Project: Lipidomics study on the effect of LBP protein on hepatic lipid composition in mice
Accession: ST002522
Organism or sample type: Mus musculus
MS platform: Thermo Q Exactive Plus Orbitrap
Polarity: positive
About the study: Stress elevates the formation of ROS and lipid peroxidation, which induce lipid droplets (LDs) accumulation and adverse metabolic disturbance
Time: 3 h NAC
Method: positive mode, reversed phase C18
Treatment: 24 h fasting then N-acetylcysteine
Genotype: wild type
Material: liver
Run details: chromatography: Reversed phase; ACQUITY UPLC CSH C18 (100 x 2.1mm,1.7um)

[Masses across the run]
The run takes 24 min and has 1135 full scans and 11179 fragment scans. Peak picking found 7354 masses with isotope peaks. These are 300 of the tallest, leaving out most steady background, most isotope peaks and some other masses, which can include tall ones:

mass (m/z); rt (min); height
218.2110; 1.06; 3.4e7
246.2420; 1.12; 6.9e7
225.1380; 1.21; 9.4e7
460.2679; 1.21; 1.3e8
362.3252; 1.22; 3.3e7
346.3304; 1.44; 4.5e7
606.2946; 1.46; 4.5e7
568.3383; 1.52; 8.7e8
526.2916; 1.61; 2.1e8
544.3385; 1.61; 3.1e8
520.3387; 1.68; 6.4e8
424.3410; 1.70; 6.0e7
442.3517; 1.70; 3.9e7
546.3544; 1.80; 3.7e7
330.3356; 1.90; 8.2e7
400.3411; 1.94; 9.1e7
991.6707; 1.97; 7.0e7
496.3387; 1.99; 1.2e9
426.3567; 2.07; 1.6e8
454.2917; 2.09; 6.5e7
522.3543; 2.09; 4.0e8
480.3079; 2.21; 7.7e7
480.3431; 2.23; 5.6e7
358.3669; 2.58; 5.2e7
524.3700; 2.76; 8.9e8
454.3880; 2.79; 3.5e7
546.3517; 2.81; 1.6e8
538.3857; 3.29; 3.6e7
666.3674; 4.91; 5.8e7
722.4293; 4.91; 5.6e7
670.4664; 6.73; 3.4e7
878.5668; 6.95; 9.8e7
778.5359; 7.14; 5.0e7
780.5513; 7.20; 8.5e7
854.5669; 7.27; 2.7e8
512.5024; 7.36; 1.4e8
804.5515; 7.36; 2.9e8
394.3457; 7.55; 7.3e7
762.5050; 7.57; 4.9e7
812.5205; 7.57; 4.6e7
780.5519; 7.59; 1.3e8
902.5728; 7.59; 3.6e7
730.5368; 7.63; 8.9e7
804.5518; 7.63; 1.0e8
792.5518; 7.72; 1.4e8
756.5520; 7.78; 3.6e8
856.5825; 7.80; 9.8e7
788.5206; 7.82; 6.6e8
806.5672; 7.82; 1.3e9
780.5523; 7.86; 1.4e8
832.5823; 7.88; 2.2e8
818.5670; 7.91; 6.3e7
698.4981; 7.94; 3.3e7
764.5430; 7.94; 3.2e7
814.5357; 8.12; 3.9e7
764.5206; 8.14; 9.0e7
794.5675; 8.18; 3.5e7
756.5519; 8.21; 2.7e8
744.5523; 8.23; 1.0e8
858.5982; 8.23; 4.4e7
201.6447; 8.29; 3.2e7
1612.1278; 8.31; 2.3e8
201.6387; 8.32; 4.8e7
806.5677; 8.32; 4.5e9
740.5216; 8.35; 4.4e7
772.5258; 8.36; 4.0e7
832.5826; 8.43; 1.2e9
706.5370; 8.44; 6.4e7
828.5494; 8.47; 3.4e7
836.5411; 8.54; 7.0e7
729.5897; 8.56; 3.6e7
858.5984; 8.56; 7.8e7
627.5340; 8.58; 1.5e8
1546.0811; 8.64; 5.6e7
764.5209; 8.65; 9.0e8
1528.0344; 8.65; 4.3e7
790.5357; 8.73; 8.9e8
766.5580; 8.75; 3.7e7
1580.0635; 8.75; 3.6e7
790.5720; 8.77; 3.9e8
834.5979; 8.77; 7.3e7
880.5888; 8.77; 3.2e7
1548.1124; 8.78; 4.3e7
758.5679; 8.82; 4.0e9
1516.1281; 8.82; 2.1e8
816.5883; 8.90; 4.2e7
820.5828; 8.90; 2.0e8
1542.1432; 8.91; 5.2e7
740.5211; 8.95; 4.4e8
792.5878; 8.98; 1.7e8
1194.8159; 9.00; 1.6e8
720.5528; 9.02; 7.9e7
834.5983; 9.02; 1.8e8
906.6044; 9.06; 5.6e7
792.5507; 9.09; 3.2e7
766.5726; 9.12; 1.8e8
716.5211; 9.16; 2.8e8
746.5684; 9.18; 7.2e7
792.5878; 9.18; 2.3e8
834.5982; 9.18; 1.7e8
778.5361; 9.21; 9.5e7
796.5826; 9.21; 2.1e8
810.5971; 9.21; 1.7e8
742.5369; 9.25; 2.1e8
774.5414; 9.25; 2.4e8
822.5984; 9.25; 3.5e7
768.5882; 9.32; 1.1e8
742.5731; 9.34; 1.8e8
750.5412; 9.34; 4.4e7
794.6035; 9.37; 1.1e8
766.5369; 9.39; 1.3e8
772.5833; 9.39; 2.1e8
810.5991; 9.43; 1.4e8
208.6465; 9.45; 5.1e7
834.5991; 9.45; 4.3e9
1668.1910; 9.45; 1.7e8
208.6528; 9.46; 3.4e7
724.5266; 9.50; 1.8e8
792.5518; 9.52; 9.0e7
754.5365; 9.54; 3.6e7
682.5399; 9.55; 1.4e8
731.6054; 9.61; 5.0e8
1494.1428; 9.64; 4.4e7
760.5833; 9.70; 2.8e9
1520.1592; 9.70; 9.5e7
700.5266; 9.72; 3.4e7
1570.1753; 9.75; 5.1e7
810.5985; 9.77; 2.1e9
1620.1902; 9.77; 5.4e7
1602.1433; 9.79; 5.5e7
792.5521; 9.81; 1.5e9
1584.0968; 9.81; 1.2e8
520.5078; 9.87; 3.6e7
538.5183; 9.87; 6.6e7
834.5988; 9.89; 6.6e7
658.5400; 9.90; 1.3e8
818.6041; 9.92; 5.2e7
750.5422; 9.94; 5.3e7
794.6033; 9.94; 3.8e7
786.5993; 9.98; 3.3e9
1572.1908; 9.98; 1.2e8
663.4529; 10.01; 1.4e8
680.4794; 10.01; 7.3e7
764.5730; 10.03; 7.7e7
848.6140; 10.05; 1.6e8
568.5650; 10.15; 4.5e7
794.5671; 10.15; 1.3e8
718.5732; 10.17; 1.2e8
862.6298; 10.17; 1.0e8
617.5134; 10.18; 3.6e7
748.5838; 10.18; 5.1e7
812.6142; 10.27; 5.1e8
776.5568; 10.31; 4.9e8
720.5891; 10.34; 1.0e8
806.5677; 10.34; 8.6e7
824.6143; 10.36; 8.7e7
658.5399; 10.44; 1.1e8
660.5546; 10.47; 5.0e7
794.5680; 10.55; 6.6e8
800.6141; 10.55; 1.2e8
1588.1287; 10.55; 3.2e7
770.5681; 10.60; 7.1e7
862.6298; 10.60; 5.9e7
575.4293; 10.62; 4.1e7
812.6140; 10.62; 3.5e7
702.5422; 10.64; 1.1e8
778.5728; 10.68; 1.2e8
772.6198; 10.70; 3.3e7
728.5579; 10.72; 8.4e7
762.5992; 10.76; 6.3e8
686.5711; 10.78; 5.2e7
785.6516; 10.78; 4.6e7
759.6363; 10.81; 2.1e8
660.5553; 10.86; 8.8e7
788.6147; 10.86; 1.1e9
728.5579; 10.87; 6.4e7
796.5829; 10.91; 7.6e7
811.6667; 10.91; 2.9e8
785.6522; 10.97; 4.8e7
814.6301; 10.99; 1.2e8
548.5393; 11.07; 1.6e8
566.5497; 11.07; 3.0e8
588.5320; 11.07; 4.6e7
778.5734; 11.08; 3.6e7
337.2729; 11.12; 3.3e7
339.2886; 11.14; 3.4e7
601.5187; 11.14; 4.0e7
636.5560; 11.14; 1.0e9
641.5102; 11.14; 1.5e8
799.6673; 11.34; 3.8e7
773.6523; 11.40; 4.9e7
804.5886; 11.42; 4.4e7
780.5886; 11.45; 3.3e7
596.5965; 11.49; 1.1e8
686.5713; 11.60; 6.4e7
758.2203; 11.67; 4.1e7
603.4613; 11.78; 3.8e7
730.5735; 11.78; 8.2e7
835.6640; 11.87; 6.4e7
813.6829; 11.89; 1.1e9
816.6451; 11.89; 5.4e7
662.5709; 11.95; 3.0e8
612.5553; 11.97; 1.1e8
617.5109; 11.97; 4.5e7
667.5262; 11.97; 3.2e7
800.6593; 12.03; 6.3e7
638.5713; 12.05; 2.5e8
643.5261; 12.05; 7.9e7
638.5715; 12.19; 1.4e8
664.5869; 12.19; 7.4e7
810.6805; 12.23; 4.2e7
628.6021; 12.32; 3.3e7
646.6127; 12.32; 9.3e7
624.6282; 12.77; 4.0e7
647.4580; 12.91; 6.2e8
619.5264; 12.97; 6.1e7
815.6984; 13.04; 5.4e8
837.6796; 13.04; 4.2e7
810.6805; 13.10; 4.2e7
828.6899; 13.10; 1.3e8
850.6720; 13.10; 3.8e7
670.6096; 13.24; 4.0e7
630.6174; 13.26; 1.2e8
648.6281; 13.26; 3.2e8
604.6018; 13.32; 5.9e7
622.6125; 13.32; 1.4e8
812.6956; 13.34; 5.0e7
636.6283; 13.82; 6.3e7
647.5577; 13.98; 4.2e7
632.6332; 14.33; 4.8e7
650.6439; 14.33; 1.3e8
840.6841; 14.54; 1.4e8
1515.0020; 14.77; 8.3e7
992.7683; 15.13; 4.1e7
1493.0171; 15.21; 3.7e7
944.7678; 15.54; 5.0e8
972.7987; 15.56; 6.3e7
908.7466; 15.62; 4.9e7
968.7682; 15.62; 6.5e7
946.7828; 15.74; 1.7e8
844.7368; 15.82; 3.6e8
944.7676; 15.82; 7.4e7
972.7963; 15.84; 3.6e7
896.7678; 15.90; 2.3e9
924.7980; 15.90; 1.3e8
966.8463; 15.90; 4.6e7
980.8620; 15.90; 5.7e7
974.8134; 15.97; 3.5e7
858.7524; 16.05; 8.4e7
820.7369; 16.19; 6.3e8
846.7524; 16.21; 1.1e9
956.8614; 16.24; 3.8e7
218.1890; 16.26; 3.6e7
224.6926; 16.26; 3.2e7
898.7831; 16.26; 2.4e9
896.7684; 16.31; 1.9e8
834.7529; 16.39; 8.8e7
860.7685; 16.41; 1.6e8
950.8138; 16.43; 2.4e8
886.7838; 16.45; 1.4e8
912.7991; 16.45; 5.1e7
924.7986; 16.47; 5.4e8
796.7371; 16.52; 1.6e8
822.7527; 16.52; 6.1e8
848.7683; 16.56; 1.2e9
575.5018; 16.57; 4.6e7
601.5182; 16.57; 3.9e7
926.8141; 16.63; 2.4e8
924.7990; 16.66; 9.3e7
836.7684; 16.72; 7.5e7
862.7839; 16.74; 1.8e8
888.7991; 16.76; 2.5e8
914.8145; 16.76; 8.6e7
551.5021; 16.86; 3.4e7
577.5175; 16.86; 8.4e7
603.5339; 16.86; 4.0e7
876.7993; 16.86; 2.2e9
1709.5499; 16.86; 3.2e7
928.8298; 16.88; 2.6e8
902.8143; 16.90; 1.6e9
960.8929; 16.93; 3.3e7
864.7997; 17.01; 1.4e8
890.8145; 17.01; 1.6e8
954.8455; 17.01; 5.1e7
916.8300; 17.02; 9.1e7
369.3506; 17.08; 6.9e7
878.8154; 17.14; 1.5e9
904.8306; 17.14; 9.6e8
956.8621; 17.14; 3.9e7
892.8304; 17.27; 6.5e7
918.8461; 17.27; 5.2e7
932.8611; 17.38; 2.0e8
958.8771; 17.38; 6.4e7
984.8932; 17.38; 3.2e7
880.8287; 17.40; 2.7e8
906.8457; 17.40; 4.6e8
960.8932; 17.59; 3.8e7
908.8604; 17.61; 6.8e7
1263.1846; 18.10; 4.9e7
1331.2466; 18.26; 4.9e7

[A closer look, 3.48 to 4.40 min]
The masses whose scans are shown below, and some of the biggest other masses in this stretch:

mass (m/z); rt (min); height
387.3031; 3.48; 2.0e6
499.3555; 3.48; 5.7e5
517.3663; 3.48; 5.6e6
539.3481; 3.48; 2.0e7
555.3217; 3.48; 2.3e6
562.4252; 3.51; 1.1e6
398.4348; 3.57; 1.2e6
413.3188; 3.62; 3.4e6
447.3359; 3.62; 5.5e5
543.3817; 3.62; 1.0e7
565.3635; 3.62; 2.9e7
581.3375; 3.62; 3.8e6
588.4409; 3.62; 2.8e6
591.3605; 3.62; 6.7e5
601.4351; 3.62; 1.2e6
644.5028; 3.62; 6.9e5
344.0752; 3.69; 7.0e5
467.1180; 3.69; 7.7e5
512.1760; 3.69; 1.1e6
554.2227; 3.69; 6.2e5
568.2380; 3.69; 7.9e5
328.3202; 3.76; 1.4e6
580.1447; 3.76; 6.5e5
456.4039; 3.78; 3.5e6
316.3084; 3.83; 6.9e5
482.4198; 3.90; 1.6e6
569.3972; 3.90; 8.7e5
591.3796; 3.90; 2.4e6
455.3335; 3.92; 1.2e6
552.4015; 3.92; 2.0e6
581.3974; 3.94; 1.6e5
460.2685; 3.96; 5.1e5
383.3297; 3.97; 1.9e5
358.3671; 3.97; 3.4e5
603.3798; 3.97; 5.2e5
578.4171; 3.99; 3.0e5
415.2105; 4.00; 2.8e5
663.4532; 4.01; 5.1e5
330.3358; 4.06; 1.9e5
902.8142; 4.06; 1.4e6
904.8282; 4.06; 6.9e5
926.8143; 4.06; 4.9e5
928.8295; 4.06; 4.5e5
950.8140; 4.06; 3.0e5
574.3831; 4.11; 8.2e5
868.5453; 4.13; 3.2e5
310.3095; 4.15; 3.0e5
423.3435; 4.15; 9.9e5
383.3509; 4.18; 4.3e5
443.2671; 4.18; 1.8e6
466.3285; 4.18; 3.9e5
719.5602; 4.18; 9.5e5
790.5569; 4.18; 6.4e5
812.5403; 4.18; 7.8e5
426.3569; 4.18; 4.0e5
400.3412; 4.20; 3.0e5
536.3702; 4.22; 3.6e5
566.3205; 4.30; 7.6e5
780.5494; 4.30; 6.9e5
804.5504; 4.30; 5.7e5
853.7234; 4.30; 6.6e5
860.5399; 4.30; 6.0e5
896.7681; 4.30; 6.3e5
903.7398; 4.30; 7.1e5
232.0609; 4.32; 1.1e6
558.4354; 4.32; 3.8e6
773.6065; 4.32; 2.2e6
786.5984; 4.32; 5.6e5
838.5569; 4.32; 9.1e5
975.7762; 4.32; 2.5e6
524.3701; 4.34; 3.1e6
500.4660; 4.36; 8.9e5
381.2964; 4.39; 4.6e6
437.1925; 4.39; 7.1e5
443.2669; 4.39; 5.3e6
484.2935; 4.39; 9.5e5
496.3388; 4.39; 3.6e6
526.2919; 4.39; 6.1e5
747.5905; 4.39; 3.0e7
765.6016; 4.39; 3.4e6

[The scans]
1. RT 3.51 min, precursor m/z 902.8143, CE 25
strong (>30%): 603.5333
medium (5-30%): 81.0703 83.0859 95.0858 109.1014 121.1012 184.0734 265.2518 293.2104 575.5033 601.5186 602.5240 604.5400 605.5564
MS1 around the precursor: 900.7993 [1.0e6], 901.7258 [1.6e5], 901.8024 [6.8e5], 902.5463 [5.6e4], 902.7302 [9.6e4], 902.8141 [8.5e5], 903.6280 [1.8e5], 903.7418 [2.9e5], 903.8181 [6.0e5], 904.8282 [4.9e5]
Level 3: TG 54:3 | C57H104O6 | [M+NH4]+.
Fragment ions: 81.0703: C6H9+ | 83.0859: C6H11+ | 95.0858: C7H11+ | 109.1014: C8H13+ | 121.1012: C9H13+ | 293.2104: C18H29O3+ | 575.5033: C37H67O4+ | 601.5186: C39H69O4+ | 603.5333: C39H71O4+

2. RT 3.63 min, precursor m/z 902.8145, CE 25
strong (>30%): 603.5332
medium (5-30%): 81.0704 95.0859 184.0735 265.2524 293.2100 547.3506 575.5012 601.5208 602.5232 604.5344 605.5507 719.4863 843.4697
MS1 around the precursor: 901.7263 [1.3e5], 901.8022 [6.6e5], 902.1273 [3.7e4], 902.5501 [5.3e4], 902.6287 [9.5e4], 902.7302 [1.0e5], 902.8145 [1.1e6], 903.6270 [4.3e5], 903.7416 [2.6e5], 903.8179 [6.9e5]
Level 3: TG 54:3 | C57H104O6 | [M+NH4]+. Sum composition; the individual chains are not resolved.
Fragment ions: 81.0704: C6H9+ | 95.0859: C7H11+ | 265.2524: C18H33O+ | 601.5208: C39H69O4+ | 603.5332: C39H71O4+ | 605.5507: C39H73O4+

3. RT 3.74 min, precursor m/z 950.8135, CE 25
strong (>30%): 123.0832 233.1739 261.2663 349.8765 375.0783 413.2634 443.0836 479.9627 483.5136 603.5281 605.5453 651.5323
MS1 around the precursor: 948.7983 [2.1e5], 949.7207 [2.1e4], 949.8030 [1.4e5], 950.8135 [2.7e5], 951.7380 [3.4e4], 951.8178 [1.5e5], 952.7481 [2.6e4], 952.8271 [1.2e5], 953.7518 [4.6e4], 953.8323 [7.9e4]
The ion is C61H108NO6+.

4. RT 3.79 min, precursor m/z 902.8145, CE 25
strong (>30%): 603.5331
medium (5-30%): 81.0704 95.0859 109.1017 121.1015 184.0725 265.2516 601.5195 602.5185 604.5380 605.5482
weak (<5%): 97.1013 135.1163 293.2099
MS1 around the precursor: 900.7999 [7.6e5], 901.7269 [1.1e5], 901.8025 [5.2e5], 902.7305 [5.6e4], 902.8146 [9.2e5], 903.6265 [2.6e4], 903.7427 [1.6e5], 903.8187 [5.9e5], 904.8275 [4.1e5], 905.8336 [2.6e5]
[M+NH4]+ of TG 54:3, C57H104O6 (rule-based lipid annotation).
Fragment ions: 81.0704: C6H9+ | 95.0859: C7H11+ | 97.1013: C7H13+ | 109.1017: C8H13+ | 121.1015: C9H13+ | 135.1163: C10H15+ | 601.5195: C39H69O4+ | 603.5331: C39H71O4+

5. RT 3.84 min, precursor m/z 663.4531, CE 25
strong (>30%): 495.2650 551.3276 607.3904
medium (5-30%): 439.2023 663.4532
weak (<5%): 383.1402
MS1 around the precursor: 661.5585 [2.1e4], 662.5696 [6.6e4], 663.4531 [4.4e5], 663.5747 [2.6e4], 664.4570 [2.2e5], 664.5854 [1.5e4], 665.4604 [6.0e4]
[M+H]+, C42H63O4P, CC(C)(C)c1ccc(OP(=O)(Oc2ccc(C(C)(C)C)cc2C(C)(C)C)Oc2ccc(C(C)(C)C)cc2C(C)(C)C)c(C(C)(C)C)c1, Tris(2,4-di-tert-butylphenyl)phosphate [level 2].
Fragment ions: 383.1402: C22H24O4P+ | 439.2023: C26H32O4P+ | 495.2650: C30H40O4P+ | 551.3276: C34H48O4P+ | 607.3904: C38H56O4P+ (C4H8 lost) | 663.4532: precursor

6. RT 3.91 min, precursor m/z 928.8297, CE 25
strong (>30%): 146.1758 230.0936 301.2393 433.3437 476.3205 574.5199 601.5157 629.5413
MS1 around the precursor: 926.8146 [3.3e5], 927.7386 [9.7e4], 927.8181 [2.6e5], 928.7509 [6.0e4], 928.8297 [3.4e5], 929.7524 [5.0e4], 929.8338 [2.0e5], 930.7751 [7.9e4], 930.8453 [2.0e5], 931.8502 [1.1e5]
Tentative composition C59H110NO6+.

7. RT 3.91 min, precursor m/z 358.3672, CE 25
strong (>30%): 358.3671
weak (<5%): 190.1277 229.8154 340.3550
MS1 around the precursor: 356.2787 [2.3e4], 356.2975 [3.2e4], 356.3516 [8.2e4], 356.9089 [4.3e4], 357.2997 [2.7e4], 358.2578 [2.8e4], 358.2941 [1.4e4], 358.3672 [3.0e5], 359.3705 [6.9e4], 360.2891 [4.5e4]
Tentative composition C22H48NO2+.

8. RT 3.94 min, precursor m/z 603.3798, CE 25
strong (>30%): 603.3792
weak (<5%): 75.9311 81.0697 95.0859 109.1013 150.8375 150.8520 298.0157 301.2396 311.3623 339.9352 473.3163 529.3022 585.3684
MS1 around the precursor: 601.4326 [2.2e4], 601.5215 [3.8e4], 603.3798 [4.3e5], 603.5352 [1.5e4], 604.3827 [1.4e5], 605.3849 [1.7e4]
Small ions: 109.1013 C8H13+, 95.0859 C7H11+, 81.0697 C6H9+.

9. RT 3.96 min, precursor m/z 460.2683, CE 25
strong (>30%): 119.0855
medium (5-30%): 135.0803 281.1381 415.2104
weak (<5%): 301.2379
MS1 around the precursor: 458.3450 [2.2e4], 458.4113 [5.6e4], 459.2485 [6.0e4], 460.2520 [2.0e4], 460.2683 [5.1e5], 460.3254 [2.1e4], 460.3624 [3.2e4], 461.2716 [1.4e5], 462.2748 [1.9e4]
The ion is best explained as C26H38NO6+.
Fragment ions: 119.0855: C9H11+ | 135.0803: C9H11O+ | 281.1381: C15H21O5+ | 415.2104: C24H31O6+ (C2H7N lost)

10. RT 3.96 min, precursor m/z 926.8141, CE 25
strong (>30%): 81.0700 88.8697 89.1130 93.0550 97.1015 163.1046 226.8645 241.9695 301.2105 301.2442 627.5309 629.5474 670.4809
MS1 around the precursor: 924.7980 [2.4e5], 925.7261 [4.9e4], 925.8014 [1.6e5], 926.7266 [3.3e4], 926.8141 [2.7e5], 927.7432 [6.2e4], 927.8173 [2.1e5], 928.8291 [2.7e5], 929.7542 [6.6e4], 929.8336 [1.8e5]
The ion is C59H108NO6+.

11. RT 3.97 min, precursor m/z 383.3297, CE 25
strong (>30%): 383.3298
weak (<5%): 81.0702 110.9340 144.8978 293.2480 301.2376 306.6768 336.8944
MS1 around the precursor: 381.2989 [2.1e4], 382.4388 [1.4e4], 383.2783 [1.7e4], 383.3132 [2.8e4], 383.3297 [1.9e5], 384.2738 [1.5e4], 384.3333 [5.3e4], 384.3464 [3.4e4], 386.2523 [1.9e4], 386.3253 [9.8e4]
The ion is C27H43O+. A better scan would help confirm this.

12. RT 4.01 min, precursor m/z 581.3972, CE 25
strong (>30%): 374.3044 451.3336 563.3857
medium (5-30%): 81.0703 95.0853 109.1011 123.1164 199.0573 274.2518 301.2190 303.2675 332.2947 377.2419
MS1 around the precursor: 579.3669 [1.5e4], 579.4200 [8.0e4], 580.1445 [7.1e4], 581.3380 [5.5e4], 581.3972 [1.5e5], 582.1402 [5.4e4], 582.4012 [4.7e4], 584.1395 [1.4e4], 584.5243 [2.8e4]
Small ions: 123.1164 C9H15+, 109.1011 C8H13+, 95.0853 C7H11+, 81.0703 C6H9+.

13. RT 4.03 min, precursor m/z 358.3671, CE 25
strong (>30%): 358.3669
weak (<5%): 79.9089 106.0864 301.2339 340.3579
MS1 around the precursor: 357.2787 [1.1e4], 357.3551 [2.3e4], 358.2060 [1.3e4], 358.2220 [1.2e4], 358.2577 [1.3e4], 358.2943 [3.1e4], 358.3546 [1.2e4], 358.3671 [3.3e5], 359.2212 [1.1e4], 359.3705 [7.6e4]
The ion is C22H48NO2+.

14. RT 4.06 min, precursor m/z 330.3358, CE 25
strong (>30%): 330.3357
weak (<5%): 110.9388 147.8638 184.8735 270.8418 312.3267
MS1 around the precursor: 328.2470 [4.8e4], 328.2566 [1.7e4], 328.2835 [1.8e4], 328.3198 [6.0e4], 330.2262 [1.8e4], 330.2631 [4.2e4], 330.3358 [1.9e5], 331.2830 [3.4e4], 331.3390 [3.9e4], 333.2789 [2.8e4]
Tentative composition C20H44NO2+.

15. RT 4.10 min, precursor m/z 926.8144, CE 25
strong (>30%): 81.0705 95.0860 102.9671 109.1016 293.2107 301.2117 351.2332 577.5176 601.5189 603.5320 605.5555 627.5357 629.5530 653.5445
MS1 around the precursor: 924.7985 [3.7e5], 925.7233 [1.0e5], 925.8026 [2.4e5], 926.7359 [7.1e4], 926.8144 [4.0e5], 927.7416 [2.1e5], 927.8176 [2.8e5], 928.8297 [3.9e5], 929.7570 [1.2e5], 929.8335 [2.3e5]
The ion is C59H108NO6+. Class: Glycerolipids.
Fragment ions: 81.0705: C6H9+ | 95.0860: C7H11+ | 109.1016: C8H13+ | 293.2107: C18H29O3+ | 351.2332: C24H31O2+ | 577.5176: C37H69O4+ | 601.5189: C39H69O4+ | 605.5555: C42H71NO+• | 627.5357: C41H71O4+ | 629.5530: C41H73O4+

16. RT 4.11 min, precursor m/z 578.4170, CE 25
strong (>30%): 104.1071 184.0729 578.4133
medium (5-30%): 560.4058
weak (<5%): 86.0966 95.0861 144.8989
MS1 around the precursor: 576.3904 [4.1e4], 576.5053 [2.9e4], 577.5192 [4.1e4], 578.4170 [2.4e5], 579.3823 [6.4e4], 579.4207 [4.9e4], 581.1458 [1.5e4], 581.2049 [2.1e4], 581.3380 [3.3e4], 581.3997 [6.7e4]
Level 3: LPC 22:1 | C30H60NO7P | [M+H]+.
Fragment ions: 86.0966: C5H12N+ | 104.1071: C5H14NO+ | 184.0729: C5H15NO4P+ | 578.4133: precursor

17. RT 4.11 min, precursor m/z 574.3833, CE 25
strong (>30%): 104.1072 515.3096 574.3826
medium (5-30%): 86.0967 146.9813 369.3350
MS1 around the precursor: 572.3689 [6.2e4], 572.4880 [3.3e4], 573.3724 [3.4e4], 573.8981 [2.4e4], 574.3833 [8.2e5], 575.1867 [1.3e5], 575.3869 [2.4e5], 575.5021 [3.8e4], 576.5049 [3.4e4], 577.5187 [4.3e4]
Ion C28H58NNaO7P+, likely [M+Na]+ of C28H58NO7P; structure open. Class: Glycerophospholipids.
Fragment ions: 86.0967: C5H12N+ | 104.1072: C5H14NO+ | 146.9813: C2H5NaO4P+ | 515.3096: C25H49NaO7P+ (C3H9N lost) | 574.3826: precursor

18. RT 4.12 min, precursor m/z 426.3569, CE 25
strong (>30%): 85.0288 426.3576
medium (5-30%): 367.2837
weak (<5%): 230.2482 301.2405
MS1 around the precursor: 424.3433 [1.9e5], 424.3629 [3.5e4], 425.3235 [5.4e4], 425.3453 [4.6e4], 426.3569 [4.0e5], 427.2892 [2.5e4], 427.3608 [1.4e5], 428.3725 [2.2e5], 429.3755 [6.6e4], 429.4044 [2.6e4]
The ion is C25H48NO4+. Class: Fatty Acyls.
Fragment ions: 85.0288: C4H5O2+ | 367.2837: C22H39O4+ (C3H9N lost) | 426.3576: precursor

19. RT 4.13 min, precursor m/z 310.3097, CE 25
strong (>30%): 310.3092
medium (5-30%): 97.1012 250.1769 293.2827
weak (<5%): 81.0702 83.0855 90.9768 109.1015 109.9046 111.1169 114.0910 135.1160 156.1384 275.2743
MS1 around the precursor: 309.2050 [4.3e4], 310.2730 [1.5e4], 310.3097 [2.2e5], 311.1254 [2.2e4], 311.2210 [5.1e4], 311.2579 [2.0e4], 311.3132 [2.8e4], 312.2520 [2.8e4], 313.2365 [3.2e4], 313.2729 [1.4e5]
The ion is C20H40NO+.
Fragment ions: 81.0702: C6H9+ | 83.0855: C6H11+ | 97.1012: C7H13+ | 109.1015: C8H13+ | 111.1169: C8H15+ | 114.0910: C6H12NO+ | 156.1384: C9H18NO+ | 275.2743: C20H35+ (H2O + NH3 lost) | 310.3092: precursor

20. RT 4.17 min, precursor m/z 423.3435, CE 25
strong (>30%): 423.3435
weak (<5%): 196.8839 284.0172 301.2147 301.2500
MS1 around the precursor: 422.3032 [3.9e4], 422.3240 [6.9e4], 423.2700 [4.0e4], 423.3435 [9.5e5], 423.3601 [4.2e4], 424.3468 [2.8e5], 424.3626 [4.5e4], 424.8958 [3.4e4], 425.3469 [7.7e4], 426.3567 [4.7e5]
Tentative composition C24H48NaO4+. A better scan would help confirm this.

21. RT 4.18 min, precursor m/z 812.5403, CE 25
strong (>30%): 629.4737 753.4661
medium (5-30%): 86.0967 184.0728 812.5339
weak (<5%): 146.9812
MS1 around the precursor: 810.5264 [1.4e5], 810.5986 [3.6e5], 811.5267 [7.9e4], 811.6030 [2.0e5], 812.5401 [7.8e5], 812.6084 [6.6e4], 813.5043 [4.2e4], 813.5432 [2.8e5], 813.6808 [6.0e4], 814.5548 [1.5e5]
Probably PC 34:2;O2, C42H80NO10P, as [M+Na]+. This ion alone may not settle the call.
Fragment ions: 86.0967: C5H12N+ | 753.4661: C39H71NaO10P+ (C3H9N lost) | 812.5339: precursor

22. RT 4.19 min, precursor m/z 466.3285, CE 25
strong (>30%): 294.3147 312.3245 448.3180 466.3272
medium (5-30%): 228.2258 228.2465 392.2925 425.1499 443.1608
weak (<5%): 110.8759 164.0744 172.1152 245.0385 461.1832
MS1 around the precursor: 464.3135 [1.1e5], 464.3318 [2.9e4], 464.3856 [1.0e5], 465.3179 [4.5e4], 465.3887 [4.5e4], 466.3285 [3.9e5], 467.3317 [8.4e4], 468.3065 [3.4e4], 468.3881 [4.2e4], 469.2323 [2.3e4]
Ion C23H49NO6P+, likely [M+H]+ of C23H48NO6P; structure open. This spectrum alone may not be enough to confirm it.
Fragment ions: 294.3147: C20H40N+ | 392.2925: C20H43NO4P+ (C3H6O2 lost) | 448.3180: C23H47NO5P+ (H2O lost) | 466.3272: precursor

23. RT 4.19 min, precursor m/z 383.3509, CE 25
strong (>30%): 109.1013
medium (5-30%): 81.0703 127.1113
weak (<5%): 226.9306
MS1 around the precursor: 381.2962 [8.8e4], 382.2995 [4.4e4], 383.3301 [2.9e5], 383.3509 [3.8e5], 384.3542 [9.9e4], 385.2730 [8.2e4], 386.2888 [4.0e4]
The ion is C24H47O3+. Class: Fatty Acyls.
Fragment ions: 81.0703: C6H9+ | 109.1013: C8H13+ | 127.1113: C8H15O+

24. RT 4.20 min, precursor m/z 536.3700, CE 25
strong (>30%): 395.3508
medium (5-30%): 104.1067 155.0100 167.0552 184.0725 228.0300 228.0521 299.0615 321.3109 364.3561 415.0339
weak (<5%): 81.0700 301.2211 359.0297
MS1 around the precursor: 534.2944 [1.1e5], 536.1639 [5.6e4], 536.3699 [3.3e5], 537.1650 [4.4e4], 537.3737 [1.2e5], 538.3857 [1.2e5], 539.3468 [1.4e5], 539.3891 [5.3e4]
The ion is C27H55NO7P+.

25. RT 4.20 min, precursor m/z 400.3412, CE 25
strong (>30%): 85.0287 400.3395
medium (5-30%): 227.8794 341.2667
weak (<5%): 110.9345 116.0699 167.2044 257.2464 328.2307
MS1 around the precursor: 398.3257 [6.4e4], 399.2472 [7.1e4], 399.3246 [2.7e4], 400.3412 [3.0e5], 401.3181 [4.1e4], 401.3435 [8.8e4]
Small ions: 85.0287 C4H5O2+. Ranked ion formulas (unconfirmed): C23H46NO4+, score 0.47.

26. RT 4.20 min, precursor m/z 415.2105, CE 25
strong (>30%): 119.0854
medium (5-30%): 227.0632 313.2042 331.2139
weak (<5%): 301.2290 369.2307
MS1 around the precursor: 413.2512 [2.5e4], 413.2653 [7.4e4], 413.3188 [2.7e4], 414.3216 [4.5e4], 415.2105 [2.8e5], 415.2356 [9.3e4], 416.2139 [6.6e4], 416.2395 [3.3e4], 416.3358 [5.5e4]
Tentatively Dimethyldibenzylidene sorbitol, Cc1ccc(C2OC3COC(c4ccc(C)c(C)c4)OC3C(C(O)CO)O2)cc1C or a related isomer (C24H30O6, [M+H]+).
Fragment ions: 119.0854: C9H11+

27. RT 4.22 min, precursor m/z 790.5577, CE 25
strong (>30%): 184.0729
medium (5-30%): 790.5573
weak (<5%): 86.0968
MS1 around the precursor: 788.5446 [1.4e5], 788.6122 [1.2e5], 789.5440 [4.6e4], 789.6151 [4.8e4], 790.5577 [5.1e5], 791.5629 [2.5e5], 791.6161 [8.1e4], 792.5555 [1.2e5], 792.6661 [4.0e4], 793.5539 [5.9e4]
Comes out with scan 21, and together they fit one molecule, C42H80NO10P, as [M+Na]+ there and [M+H]+ here. So this ion is probably C42H81NO10P+.
Fragment ions: 184.0729: C5H15NO4P+ | 790.5573: precursor

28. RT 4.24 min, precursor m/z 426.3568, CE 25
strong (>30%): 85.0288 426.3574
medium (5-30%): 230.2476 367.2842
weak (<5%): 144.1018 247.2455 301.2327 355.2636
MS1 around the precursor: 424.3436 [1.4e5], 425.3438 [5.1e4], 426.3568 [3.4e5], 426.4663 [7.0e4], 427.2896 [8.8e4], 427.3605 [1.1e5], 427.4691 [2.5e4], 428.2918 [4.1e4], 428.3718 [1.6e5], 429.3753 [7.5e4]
acylcarnitine; CAR 18:1; C25H47NO4; [M+H]+.
Fragment ions: 85.0288: C4H5O2+ | 144.1018: C7H14NO2+ | 230.2476: C14H32NO+ | 367.2842: C22H39O4+ (C3H9N lost) | 426.3574: precursor

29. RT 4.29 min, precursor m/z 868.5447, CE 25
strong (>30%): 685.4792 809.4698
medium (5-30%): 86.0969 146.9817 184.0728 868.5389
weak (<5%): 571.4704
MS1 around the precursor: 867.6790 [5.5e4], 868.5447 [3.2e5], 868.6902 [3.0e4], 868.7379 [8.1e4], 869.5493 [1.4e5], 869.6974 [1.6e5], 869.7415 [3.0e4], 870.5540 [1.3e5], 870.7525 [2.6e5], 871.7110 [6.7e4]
Probably PC 40:8;O, C48H80NO9P, as [M+Na]+.
Fragment ions: 86.0969: C5H12N+ | 146.9817: C2H5NaO4P+ | 868.5389: precursor

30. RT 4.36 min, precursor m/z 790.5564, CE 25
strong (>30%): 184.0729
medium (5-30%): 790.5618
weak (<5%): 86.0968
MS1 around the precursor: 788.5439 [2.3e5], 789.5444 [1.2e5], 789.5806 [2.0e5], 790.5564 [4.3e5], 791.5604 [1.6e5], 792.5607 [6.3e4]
Appears at about the same time as scan 21, and together they fit one molecule, C42H80NO10P, as [M+Na]+ there and [M+H]+ here. That would make the ion C42H81NO10P+.
Fragment ions: 184.0729: C5H15NO4P+ | 790.5618: precursor

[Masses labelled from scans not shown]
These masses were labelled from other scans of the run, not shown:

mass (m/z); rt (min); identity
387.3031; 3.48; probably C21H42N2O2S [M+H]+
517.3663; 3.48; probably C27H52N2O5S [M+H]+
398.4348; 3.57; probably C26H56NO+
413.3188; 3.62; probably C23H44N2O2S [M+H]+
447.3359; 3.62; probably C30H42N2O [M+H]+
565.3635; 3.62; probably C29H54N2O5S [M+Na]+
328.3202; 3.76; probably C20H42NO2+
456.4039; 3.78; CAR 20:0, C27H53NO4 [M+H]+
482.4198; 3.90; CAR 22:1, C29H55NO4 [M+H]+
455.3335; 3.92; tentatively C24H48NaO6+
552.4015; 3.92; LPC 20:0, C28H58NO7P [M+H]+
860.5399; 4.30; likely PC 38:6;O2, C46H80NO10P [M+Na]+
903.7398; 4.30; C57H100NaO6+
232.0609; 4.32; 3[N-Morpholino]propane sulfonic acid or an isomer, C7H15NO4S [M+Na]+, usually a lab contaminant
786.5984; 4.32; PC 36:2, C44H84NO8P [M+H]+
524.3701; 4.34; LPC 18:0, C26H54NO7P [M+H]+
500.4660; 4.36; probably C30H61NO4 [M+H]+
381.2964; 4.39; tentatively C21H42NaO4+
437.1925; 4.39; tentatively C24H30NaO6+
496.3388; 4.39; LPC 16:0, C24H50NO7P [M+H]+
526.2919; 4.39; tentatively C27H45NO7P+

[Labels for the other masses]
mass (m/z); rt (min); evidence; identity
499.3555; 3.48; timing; probably [M+H-H2O]+ of the molecule that gives 517.3663 (C27H52N2O5S)
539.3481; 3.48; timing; probably [M+Na]+ of the molecule that gives 517.3663 (C27H52N2O5S)
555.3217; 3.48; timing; probably [M+K]+ of the molecule that gives 517.3663 (C27H52N2O5S)
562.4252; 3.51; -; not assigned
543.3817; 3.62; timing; probably [M+H]+ of the molecule that gives 565.3635 (C29H54N2O5S)
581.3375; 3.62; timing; probably [M+K]+ of the molecule that gives 565.3635 (C29H54N2O5S)
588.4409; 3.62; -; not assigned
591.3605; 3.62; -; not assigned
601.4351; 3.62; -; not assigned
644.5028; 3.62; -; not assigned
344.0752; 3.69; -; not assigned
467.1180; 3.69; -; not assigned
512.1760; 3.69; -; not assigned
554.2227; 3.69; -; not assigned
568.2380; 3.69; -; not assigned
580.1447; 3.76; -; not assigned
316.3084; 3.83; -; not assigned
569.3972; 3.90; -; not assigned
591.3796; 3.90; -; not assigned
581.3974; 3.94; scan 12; not assigned
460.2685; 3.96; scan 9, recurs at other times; C26H38NO6+ (perhaps background, or a peak's tail)
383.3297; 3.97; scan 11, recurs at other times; probably C27H43O+ (perhaps background, or a peak's tail)
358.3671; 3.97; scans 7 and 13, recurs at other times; tentatively C22H48NO2+ (perhaps background, or a peak's tail)
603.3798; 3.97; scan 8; not assigned
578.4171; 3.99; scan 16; LPC 22:1, C30H60NO7P [M+H]+
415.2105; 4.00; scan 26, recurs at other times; tentatively Dimethyldibenzylidene sorbitol or an isomer, C24H30O6 [M+H]+ (perhaps background, or a peak's tail)
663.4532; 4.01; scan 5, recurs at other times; putatively Tris(2,4-di-tert-butylphenyl)phosphate, C42H63O4P [M+H]+, usually a lab contaminant (perhaps background, or a peak's tail)
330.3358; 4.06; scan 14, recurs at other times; tentatively C20H44NO2+ (perhaps background, or a peak's tail)
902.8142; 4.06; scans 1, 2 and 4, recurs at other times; TG 54:3, C57H104O6 [M+NH4]+ (perhaps background, or a peak's tail)
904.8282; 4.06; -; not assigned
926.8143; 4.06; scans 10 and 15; probably C59H108NO6+
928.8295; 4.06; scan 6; tentatively C59H110NO6+
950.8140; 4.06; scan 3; probably C61H108NO6+
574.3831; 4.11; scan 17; probably C28H58NO7P [M+Na]+
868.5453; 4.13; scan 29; likely PC 40:8;O, C48H80NO9P [M+Na]+
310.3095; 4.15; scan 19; C20H40NO+
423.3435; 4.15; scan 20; tentatively C24H48NaO4+
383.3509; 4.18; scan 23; C24H47O3+
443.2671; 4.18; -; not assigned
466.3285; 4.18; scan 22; probably C23H48NO6P [M+H]+
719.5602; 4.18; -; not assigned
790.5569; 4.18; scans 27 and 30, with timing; probably [M+H]+ of the molecule that gives 812.5403 (likely PC 34:2;O2)
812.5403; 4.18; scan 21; likely PC 34:2;O2, C42H80NO10P [M+Na]+
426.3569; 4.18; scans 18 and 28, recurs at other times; CAR 18:1, C25H47NO4 [M+H]+ (perhaps background, or a peak's tail)
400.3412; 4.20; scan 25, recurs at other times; not assigned (perhaps background, or a peak's tail)
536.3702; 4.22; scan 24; probably C27H55NO7P+
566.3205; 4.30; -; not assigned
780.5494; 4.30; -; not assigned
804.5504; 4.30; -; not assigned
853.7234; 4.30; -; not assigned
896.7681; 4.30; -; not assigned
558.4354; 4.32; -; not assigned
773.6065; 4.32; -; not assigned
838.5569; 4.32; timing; probably [M+H]+ of the molecule that gives 860.5399 (likely PC 38:6;O2)
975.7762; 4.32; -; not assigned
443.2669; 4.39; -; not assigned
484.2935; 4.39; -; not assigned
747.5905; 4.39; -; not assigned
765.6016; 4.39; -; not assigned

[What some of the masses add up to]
- At 3.48 min, 4 masses probably come from one molecule, C27H52N2O5S: 517.3663 [M+H]+, 539.3481 [M+Na]+, 555.3217 [M+K]+ and 499.3555 [M+H-H2O]+.
- At 3.62 min, 3 masses probably come from one molecule, C29H54N2O5S: 565.3635 [M+Na]+, 543.3817 [M+H]+ and 581.3375 [M+K]+.
- At 4.18 min, 2 masses probably come from one molecule, likely PC 34:2;O2 (C42H80NO10P): 812.5403 [M+Na]+ and 790.5569 [M+H]+.
- At 4.30 min, 2 masses probably come from one molecule, likely PC 38:6;O2 (C46H80NO10P): 860.5399 [M+Na]+ and 838.5569 [M+H]+.